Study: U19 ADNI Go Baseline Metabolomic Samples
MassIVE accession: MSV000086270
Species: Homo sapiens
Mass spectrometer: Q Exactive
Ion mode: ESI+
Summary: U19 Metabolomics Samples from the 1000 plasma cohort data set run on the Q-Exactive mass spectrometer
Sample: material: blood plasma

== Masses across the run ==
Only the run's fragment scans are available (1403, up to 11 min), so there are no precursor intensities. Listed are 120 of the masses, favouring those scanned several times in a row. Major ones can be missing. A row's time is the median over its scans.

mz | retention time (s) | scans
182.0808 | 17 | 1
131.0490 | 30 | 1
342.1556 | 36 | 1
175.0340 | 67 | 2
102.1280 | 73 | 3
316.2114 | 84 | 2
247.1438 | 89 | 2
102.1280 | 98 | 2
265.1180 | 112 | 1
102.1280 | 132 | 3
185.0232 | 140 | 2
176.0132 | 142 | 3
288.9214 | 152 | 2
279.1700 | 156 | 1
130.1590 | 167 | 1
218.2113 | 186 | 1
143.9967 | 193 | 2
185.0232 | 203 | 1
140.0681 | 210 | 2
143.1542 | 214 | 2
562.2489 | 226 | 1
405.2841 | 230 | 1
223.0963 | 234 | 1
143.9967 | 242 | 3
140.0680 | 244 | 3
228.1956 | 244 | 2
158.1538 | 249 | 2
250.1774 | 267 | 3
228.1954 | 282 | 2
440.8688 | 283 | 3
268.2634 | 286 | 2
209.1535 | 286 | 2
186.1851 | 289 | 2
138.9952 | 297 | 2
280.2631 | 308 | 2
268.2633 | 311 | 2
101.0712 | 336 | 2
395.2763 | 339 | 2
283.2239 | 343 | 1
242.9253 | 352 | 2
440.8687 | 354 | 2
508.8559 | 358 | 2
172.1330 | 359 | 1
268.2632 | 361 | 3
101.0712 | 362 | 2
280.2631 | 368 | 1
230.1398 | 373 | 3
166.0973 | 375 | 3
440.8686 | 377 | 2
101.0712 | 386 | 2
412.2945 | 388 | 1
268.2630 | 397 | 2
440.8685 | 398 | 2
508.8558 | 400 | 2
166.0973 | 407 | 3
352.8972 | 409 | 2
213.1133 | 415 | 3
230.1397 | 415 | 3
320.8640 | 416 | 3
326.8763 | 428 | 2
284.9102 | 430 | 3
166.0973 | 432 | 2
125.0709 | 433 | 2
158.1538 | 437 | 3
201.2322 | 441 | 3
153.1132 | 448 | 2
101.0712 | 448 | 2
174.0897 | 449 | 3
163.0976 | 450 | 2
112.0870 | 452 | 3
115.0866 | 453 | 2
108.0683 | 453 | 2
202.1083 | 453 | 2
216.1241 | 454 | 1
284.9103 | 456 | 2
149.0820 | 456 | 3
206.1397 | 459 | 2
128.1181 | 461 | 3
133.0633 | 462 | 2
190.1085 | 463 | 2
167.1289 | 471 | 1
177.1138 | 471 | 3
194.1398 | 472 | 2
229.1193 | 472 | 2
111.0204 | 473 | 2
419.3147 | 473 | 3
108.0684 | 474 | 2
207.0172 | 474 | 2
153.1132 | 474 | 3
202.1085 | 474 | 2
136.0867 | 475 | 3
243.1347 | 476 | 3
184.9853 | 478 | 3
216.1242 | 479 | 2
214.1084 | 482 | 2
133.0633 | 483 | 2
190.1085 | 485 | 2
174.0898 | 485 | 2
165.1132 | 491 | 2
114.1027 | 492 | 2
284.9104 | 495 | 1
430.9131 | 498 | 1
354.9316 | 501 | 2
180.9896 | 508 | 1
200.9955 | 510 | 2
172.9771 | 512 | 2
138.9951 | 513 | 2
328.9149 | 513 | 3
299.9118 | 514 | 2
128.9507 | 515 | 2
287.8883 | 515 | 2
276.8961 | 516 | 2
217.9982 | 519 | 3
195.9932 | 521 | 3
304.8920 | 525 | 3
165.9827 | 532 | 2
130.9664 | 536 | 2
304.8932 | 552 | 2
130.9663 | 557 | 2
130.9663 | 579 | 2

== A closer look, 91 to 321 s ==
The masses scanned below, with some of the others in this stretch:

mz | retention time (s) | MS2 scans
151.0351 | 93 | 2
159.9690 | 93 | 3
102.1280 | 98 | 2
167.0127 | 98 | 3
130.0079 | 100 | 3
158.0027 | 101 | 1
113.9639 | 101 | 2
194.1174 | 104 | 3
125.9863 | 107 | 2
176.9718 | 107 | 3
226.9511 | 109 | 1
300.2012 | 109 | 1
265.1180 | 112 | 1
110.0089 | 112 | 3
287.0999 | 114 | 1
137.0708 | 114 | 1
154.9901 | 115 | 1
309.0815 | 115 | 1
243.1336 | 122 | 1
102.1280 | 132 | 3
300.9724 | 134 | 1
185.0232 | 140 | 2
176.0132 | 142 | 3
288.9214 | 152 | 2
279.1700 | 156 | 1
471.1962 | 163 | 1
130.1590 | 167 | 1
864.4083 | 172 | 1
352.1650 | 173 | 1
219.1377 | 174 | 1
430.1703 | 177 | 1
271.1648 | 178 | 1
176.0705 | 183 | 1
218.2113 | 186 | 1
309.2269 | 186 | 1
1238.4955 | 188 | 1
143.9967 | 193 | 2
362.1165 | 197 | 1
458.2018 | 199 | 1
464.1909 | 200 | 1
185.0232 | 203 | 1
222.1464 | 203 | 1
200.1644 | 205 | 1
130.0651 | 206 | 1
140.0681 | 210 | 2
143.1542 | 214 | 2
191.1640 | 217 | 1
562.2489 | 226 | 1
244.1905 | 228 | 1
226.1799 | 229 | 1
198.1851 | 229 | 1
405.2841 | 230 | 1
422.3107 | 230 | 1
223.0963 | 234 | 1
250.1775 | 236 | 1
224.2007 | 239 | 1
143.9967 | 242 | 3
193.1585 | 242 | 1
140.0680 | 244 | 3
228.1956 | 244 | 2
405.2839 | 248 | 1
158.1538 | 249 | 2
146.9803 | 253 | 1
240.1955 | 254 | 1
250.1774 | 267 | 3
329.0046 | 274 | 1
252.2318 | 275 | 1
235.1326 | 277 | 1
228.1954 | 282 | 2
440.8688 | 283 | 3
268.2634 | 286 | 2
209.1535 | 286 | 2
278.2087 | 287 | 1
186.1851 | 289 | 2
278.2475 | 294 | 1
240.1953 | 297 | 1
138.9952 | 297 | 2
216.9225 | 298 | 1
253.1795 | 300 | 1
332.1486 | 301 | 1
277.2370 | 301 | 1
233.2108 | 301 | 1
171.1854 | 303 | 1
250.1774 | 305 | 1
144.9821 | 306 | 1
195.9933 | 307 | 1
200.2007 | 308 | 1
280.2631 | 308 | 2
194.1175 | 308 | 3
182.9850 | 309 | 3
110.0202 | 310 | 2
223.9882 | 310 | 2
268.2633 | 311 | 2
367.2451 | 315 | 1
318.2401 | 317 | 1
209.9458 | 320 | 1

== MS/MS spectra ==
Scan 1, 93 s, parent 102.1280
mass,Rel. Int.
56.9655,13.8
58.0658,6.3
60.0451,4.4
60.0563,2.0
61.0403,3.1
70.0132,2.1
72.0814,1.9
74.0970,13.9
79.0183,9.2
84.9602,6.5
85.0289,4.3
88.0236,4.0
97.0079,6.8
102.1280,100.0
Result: [M+H]+ of C6H15N; best candidate, uncertain: Triethylamine, CCN(CC)CC.

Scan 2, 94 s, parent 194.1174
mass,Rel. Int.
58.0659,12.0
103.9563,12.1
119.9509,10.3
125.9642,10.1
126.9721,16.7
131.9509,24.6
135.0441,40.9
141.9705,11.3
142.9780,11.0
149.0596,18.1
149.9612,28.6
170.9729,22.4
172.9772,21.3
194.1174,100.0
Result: Composition C11H16NO2+; not identified further. This scan alone may not settle the call.

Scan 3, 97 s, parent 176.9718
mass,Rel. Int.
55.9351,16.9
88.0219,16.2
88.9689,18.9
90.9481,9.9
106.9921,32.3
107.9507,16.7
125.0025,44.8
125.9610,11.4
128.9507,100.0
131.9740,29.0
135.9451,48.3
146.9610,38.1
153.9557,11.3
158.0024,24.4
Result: Reads as inorganic or metal-containing ion. Estimated probability 0.80.

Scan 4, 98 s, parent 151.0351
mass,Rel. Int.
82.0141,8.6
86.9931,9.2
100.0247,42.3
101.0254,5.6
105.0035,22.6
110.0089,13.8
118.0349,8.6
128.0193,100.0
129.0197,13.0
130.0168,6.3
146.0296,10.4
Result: Probably not a sample metabolite as such: magnesium adduct ion, MgC5H7N2O2+. Estimated probability 0.79.

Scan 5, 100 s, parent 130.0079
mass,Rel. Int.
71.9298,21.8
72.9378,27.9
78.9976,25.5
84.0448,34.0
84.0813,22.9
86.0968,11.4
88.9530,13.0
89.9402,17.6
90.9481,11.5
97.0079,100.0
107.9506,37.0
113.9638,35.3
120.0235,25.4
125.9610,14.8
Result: No formula scored well. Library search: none.

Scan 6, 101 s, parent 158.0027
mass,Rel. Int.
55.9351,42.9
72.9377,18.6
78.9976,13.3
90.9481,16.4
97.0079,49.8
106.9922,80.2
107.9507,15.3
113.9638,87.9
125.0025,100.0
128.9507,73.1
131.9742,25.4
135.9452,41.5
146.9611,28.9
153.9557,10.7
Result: Probably not a sample metabolite as such: iron adduct ion, FeC5H10O2+. This scan alone may not settle the call. Estimated probability 0.95.

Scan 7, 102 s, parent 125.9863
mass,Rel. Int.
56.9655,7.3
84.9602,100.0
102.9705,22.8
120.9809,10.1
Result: Probably not a sample metabolite as such: calcium adduct ion, CaC3H4NO2+. Estimated probability 0.65.

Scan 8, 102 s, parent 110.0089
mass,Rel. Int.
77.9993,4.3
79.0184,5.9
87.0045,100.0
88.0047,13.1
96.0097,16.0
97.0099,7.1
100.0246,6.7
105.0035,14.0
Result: Probably not a sample metabolite as such: magnesium adduct ion, MgC3H4NO2+. Estimated probability 0.94.

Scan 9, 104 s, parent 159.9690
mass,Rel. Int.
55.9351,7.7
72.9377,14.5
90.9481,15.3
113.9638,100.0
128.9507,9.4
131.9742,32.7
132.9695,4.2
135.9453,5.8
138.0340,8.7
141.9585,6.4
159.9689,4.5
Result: Reads as inorganic or metal-containing ion. Estimated probability 0.80.

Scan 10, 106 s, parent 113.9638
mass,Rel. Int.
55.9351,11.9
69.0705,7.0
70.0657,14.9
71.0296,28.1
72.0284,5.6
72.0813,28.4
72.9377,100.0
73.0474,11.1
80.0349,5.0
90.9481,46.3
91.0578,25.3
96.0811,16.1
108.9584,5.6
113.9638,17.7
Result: Probably not a sample metabolite as such: iron adduct ion, FeC2H4NO+. Estimated probability 0.97.

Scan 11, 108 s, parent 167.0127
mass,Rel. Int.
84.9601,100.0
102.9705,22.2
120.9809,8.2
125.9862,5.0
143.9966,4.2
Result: Reads as inorganic or metal-containing ion. Estimated probability 0.80.

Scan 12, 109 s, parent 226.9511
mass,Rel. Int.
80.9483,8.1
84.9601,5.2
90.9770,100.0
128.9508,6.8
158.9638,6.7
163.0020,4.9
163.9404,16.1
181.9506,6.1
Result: Reads as salt cluster ion. Estimated probability 0.80.

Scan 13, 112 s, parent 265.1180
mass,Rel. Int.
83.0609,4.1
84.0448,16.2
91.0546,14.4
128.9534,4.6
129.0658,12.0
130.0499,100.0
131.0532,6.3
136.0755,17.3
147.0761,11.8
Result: [M+H]+, C13H16N2O4, NC(=O)CCC(NC(=O)Cc1ccccc1)C(=O)O, Phenylacetylglutamine [level 2]. Belongs to Organic acids and derivatives > Carboxylic acids and derivatives.
Peak formulas, by exact mass: 83.0609: C4H7N2+ | 84.0448: C4H6NO+ | 91.0546: C7H7+ benzyl/tropylium | 129.0658: C5H9N2O2+ | 130.0499: C5H8NO3+ from *C(CCC(N)=O)C(=O)O | 136.0755: C8H10NO+ from *NC(=O)Cc1ccccc1 | 147.0761: C5H11N2O3+ from *NC(CCC(N)=O)C(=O)O

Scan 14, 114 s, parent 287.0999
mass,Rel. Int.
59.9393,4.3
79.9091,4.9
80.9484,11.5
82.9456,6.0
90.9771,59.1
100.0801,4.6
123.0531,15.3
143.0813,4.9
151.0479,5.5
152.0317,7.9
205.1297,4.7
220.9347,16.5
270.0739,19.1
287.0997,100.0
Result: Comes out with scan 13, and together they fit one molecule, C13H16N2O4, as [M+H]+ there and [M+Na]+ here. So this ion is probably C13H16N2NaO4+.

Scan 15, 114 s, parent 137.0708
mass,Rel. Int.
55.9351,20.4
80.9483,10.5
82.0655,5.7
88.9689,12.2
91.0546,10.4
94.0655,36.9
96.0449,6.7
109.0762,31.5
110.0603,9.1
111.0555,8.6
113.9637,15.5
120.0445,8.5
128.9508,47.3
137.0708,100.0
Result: Composition C7H9N2O+; not identified further.

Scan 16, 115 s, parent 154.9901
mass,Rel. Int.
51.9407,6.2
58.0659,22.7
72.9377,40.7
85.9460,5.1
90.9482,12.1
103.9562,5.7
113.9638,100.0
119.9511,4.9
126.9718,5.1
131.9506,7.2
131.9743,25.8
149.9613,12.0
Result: Reads as inorganic or metal-containing ion. Estimated probability 0.80.

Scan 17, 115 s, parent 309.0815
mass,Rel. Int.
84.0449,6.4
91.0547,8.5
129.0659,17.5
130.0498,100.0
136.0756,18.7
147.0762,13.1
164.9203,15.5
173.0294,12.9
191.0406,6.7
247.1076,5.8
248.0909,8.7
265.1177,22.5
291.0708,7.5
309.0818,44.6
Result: Appears at about the same time as scan 13, and the two masses fit one molecule, C13H16N2O4, as [M+H]+ there and [M+2Na-H]+ here. From this scan alone: By mass alone: 147.0762 C5H11N2O3+, 130.0498 C5H8NO3+, 129.0659 C5H9N2O2+. No formula scored well. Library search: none.

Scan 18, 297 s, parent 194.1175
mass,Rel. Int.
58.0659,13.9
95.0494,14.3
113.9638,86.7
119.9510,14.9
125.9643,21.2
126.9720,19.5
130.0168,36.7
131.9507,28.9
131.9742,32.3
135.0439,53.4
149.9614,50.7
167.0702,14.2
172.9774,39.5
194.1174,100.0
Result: Tentative composition C11H16NO2+. This scan alone may not settle the call. Some main peaks are unassigned, so the spectrum may be mixed.

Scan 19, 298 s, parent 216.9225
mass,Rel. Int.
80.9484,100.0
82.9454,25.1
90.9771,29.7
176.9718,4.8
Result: Probably not a sample metabolite as such: salt cluster ion, C2O2ClF3Na3+. Estimated probability 0.97.

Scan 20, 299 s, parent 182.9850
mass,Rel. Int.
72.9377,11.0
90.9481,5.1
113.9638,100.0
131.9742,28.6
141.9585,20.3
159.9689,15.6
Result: Reads as inorganic or metal-containing ion. Estimated probability 0.80.

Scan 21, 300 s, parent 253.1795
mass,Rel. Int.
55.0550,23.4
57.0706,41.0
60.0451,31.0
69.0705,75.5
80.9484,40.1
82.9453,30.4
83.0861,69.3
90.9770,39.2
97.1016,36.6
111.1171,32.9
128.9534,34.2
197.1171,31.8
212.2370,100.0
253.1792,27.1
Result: Tentative composition C15H25O3+.

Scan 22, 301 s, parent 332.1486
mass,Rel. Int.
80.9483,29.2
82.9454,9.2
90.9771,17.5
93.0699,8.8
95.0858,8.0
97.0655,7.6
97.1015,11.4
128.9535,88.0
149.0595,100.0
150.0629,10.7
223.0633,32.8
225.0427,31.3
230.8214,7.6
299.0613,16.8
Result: Likely Diethylene glycol dibenzoate, O=C(OCCOCCOC(=O)c1ccccc1)c1ccccc1 (C18H18O5, [M+NH4]+). Some main peaks are unassigned, so the spectrum may be mixed.

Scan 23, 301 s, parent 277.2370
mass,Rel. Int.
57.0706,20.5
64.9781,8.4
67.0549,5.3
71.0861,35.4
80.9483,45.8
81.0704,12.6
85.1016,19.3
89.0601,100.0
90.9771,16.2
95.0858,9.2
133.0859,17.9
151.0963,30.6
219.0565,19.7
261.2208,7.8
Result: [M+H]+ of C15H32O4; best candidate, uncertain: 2-[2-(2-nonoxyethoxy)ethoxy]ethanol, CCCCCCCCCOCCOCCOCCO. Estimated probability 0.68. Class: Organooxygen compounds.
Peak formulas, by exact mass: 57.0706: C4H9+ | 67.0549: C5H7+ | 71.0861: C5H11+ | 81.0704: C6H9+ | 85.1016: C6H13+ | 95.0858: C7H11+ | 151.0963: C6H15O4+
Chance of each structure for C15H32O4 [M+H]+: 2-[2-(2-nonoxyethoxy)ethoxy]ethanol, CCCCCCCCCOCCOCCOCCO (0.68) | not listed (0.32)

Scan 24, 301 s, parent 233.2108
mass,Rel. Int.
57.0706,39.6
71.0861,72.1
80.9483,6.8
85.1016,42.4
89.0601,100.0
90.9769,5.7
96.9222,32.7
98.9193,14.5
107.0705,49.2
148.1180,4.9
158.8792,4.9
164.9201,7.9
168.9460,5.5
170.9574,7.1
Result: [M+H]+ of C13H28O3; best candidate, uncertain: 2-(2-nonoxyethoxy)ethanol, CCCCCCCCCOCCOCCO. Estimated probability 0.58. Class: Organooxygen compounds.
Peak formulas, by exact mass: 57.0706: C4H9+ | 71.0861: C5H11+ | 85.1016: C6H13+ | 107.0705: C4H11O3+
Chance of each structure for C13H28O3 [M+H]+: 2-(2-nonoxyethoxy)ethanol, CCCCCCCCCOCCOCCO (0.58) | 2-[2-(7-methyloctoxy)ethoxy]ethanol, CC(C)CCCCCCOCCOCCO (0.04) | not listed (0.38)

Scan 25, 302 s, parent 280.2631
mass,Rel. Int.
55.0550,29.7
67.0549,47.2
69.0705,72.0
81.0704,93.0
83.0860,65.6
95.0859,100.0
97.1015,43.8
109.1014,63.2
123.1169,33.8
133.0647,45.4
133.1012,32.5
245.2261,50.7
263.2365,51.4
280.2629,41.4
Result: Composition C18H34NO+; not identified further. Estimated probability 1.00. Class: Fatty Acyls.
Peak formulas, by exact mass: 55.0550: C4H7+ | 67.0549: C5H7+ | 69.0705: C5H9+ | 81.0704: C6H9+ | 83.0860: C6H11+ | 95.0859: C7H11+ | 97.1015: C7H13+ | 109.1014: C8H13+ | 123.1169: C9H15+ | 133.1012: C10H13+ | 245.2261: C18H29+ (H2O + NH3 lost) | 263.2365: C18H31O+ (NH3 lost) | 280.2629: C18H34NO+ (precursor)

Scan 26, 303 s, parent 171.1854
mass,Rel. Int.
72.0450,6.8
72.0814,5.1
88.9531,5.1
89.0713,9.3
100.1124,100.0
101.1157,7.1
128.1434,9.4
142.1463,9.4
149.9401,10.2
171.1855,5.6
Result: Likely formula C10H22N2 ([M+H]+, ion C10H23N2+). Estimated probability 0.88.
Peak formulas, by exact mass: 72.0814: C4H10N+ (C6H13N lost) | 100.1124: C6H14N+ (C4H9N lost) | 128.1434: C8H18N+ (C2H5N lost) | 171.1855: C10H23N2+ (precursor)
Chance of each structure for C10H22N2 [M+H]+: N,N,N',N'-tetraethylethene-1,2-diamine, CCN(C=CN(CC)CC)CC (0.17) | not listed (0.83)

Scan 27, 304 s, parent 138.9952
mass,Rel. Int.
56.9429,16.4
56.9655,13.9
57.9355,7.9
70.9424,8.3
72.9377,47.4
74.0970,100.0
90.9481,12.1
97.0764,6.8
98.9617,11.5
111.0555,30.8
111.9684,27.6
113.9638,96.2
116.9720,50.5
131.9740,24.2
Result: Reads as inorganic or metal-containing ion. Estimated probability 0.80.

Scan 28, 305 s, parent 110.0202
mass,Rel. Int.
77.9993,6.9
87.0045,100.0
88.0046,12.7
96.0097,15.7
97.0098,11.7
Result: Reads as inorganic or metal-containing ion. This scan alone may not settle the call. Estimated probability 0.89.

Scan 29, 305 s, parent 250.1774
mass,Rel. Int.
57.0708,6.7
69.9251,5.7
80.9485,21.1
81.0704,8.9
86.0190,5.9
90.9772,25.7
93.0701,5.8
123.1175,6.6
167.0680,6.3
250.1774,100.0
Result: Composition C13H25NNaO2+; not identified further. This ion alone may not settle the call.

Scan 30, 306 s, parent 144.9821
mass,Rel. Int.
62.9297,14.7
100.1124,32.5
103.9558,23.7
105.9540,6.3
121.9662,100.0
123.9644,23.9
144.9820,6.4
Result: Reads as inorganic or metal-containing ion. Estimated probability 0.80.

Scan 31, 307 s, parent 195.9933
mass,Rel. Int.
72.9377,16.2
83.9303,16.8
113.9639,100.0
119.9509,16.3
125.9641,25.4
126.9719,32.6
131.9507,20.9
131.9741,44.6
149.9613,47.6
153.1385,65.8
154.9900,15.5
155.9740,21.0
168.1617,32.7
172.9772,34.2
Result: Reads as inorganic or metal-containing ion. Estimated probability 0.80.

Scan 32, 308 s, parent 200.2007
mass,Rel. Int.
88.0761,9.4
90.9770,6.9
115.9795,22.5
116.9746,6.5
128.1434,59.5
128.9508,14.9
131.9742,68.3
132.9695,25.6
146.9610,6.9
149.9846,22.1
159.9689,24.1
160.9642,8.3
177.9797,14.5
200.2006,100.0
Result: Composition C12H26NO+; not identified further. This scan alone may not settle the call. Some main peaks are unassigned, so the spectrum may be mixed.

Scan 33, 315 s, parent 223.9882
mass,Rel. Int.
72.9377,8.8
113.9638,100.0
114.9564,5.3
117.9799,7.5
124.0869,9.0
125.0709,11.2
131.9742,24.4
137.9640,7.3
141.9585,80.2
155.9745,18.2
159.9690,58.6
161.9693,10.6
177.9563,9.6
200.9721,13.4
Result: Reads as inorganic or metal-containing ion. Estimated probability 0.80.

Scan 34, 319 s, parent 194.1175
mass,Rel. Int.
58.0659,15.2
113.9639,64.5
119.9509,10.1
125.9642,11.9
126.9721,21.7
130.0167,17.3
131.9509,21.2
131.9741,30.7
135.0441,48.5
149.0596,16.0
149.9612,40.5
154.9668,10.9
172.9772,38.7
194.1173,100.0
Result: Tentative composition C11H16NO2+. This scan alone may not settle the call. Some main peaks are unassigned, so the spectrum may be mixed.

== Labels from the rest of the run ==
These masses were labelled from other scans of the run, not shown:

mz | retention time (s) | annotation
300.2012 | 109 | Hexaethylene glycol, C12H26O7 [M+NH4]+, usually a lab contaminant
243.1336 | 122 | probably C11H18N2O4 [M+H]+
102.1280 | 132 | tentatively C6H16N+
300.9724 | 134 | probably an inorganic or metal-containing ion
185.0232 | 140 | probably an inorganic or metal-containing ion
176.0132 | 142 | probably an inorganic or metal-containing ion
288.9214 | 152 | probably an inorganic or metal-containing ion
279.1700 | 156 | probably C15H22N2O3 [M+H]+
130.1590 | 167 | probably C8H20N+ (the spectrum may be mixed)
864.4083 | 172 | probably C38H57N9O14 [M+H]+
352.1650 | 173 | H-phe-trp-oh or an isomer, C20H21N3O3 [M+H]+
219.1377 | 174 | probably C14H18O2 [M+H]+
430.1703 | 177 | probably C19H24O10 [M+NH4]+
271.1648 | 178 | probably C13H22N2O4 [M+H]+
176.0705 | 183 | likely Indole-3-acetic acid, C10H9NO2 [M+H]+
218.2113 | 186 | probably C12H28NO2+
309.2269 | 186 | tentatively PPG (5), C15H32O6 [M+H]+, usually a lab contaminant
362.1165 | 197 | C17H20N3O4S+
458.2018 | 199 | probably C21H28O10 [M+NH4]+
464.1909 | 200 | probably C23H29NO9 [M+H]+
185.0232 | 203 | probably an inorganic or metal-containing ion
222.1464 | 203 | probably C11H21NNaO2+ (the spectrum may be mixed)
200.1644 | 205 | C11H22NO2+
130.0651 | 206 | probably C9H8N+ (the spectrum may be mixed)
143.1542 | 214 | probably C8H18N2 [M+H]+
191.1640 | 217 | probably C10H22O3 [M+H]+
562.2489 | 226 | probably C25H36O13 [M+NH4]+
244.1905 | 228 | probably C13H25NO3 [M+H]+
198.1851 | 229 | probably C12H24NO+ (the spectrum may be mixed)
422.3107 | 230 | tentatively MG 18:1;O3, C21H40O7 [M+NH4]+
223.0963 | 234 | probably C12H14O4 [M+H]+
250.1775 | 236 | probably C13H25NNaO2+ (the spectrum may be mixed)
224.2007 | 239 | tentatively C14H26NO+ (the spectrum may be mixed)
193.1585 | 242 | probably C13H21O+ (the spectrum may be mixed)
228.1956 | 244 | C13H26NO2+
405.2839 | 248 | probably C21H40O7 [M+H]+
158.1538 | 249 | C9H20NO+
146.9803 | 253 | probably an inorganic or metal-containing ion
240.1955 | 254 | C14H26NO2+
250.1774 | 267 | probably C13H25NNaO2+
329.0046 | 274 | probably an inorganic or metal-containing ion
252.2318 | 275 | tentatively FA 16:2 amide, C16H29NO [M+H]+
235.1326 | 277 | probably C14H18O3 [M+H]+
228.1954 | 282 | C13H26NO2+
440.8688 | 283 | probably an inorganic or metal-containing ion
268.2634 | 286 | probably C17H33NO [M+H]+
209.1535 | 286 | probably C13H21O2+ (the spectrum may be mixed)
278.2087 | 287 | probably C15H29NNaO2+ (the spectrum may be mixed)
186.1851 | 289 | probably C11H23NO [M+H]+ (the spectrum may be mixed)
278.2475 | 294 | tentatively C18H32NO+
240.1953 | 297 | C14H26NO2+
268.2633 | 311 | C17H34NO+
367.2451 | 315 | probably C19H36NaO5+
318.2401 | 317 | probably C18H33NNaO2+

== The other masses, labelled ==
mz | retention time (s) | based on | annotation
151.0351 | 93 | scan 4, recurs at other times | probably a magnesium adduct ion (perhaps background, or a peak's tail)
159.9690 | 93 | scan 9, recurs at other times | probably an inorganic or metal-containing ion (perhaps background, or a peak's tail)
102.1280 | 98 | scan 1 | tentatively Triethylamine, C6H15N [M+H]+, usually a lab contaminant
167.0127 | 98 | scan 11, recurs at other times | probably an inorganic or metal-containing ion (perhaps background, or a peak's tail)
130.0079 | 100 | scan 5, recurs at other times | unknown (perhaps background, or a peak's tail)
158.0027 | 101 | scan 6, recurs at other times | probably an iron adduct ion (perhaps background, or a peak's tail)
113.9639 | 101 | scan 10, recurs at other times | probably an iron adduct ion (perhaps background, or a peak's tail)
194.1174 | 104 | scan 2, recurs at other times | probably C11H16NO2+ (perhaps background, or a peak's tail)
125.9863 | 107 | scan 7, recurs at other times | probably a calcium adduct ion (perhaps background, or a peak's tail)
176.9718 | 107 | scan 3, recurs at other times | probably an inorganic or metal-containing ion (perhaps background, or a peak's tail)
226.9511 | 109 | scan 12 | probably a salt cluster ion
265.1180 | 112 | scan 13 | putatively Phenylacetylglutamine, C13H16N2O4 [M+H]+
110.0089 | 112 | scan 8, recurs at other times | probably a magnesium adduct ion (perhaps background, or a peak's tail)
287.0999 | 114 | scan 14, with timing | probably [M+Na]+ of the molecule that gives 265.1180 (putatively Phenylacetylglutamine)
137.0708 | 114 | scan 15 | probably C7H9N2O+
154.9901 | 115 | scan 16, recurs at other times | probably an inorganic or metal-containing ion (perhaps background, or a peak's tail)
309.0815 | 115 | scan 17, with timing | probably [M+2Na-H]+ of the molecule that gives 265.1180 (putatively Phenylacetylglutamine)
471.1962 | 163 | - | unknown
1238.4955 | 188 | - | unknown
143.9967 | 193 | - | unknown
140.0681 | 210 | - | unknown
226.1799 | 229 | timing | probably [M+H-H2O]+ of the molecule that gives 244.1905 (C13H25NO3)
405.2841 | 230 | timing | probably [M+H]+ of the molecule that gives 422.3107 (tentatively MG 18:1;O3)
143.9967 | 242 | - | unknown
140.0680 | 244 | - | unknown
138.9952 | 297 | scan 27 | probably an inorganic or metal-containing ion
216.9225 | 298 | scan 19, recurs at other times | probably a salt cluster ion (perhaps background, or a peak's tail)
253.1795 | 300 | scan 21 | tentatively C15H25O3+
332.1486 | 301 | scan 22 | likely Diethylene glycol dibenzoate, C18H18O5 [M+NH4]+ (the spectrum may be mixed), usually a lab contaminant
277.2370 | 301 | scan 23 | tentatively 2-[2-(2-nonoxyethoxy)ethoxy]ethanol, C15H32O4 [M+H]+, usually a lab contaminant
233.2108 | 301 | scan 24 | tentatively 2-(2-nonoxyethoxy)ethanol, C13H28O3 [M+H]+, usually a lab contaminant
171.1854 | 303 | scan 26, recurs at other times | probably C10H22N2 [M+H]+ (perhaps background, or a peak's tail)
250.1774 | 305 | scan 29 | probably C13H25NNaO2+
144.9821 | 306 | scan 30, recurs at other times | probably an inorganic or metal-containing ion (perhaps background, or a peak's tail)
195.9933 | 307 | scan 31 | probably an inorganic or metal-containing ion
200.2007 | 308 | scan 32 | probably C12H26NO+ (the spectrum may be mixed)
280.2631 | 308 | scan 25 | C18H34NO+
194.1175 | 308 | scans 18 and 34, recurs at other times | tentatively C11H16NO2+ (the spectrum may be mixed) (perhaps background, or a peak's tail)
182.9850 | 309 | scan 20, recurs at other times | probably an inorganic or metal-containing ion (perhaps background, or a peak's tail)
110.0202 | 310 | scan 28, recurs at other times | probably an inorganic or metal-containing ion (perhaps background, or a peak's tail)
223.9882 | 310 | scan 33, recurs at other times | probably an inorganic or metal-containing ion (perhaps background, or a peak's tail)
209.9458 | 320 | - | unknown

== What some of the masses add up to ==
- At 112 s, 3 masses probably come from one molecule, putatively Phenylacetylglutamine (C13H16N2O4): 265.1180 [M+H]+, 287.0999 [M+Na]+ and 309.0815 [M+2Na-H]+.
- At 228 s, 2 masses probably come from one molecule, C13H25NO3: 244.1905 [M+H]+ and 226.1799 [M+H-H2O]+.
- At 230 s, 2 masses probably come from one molecule, tentatively MG 18:1;O3 (C21H40O7): 422.3107 [M+NH4]+ and 405.2841 [M+H]+.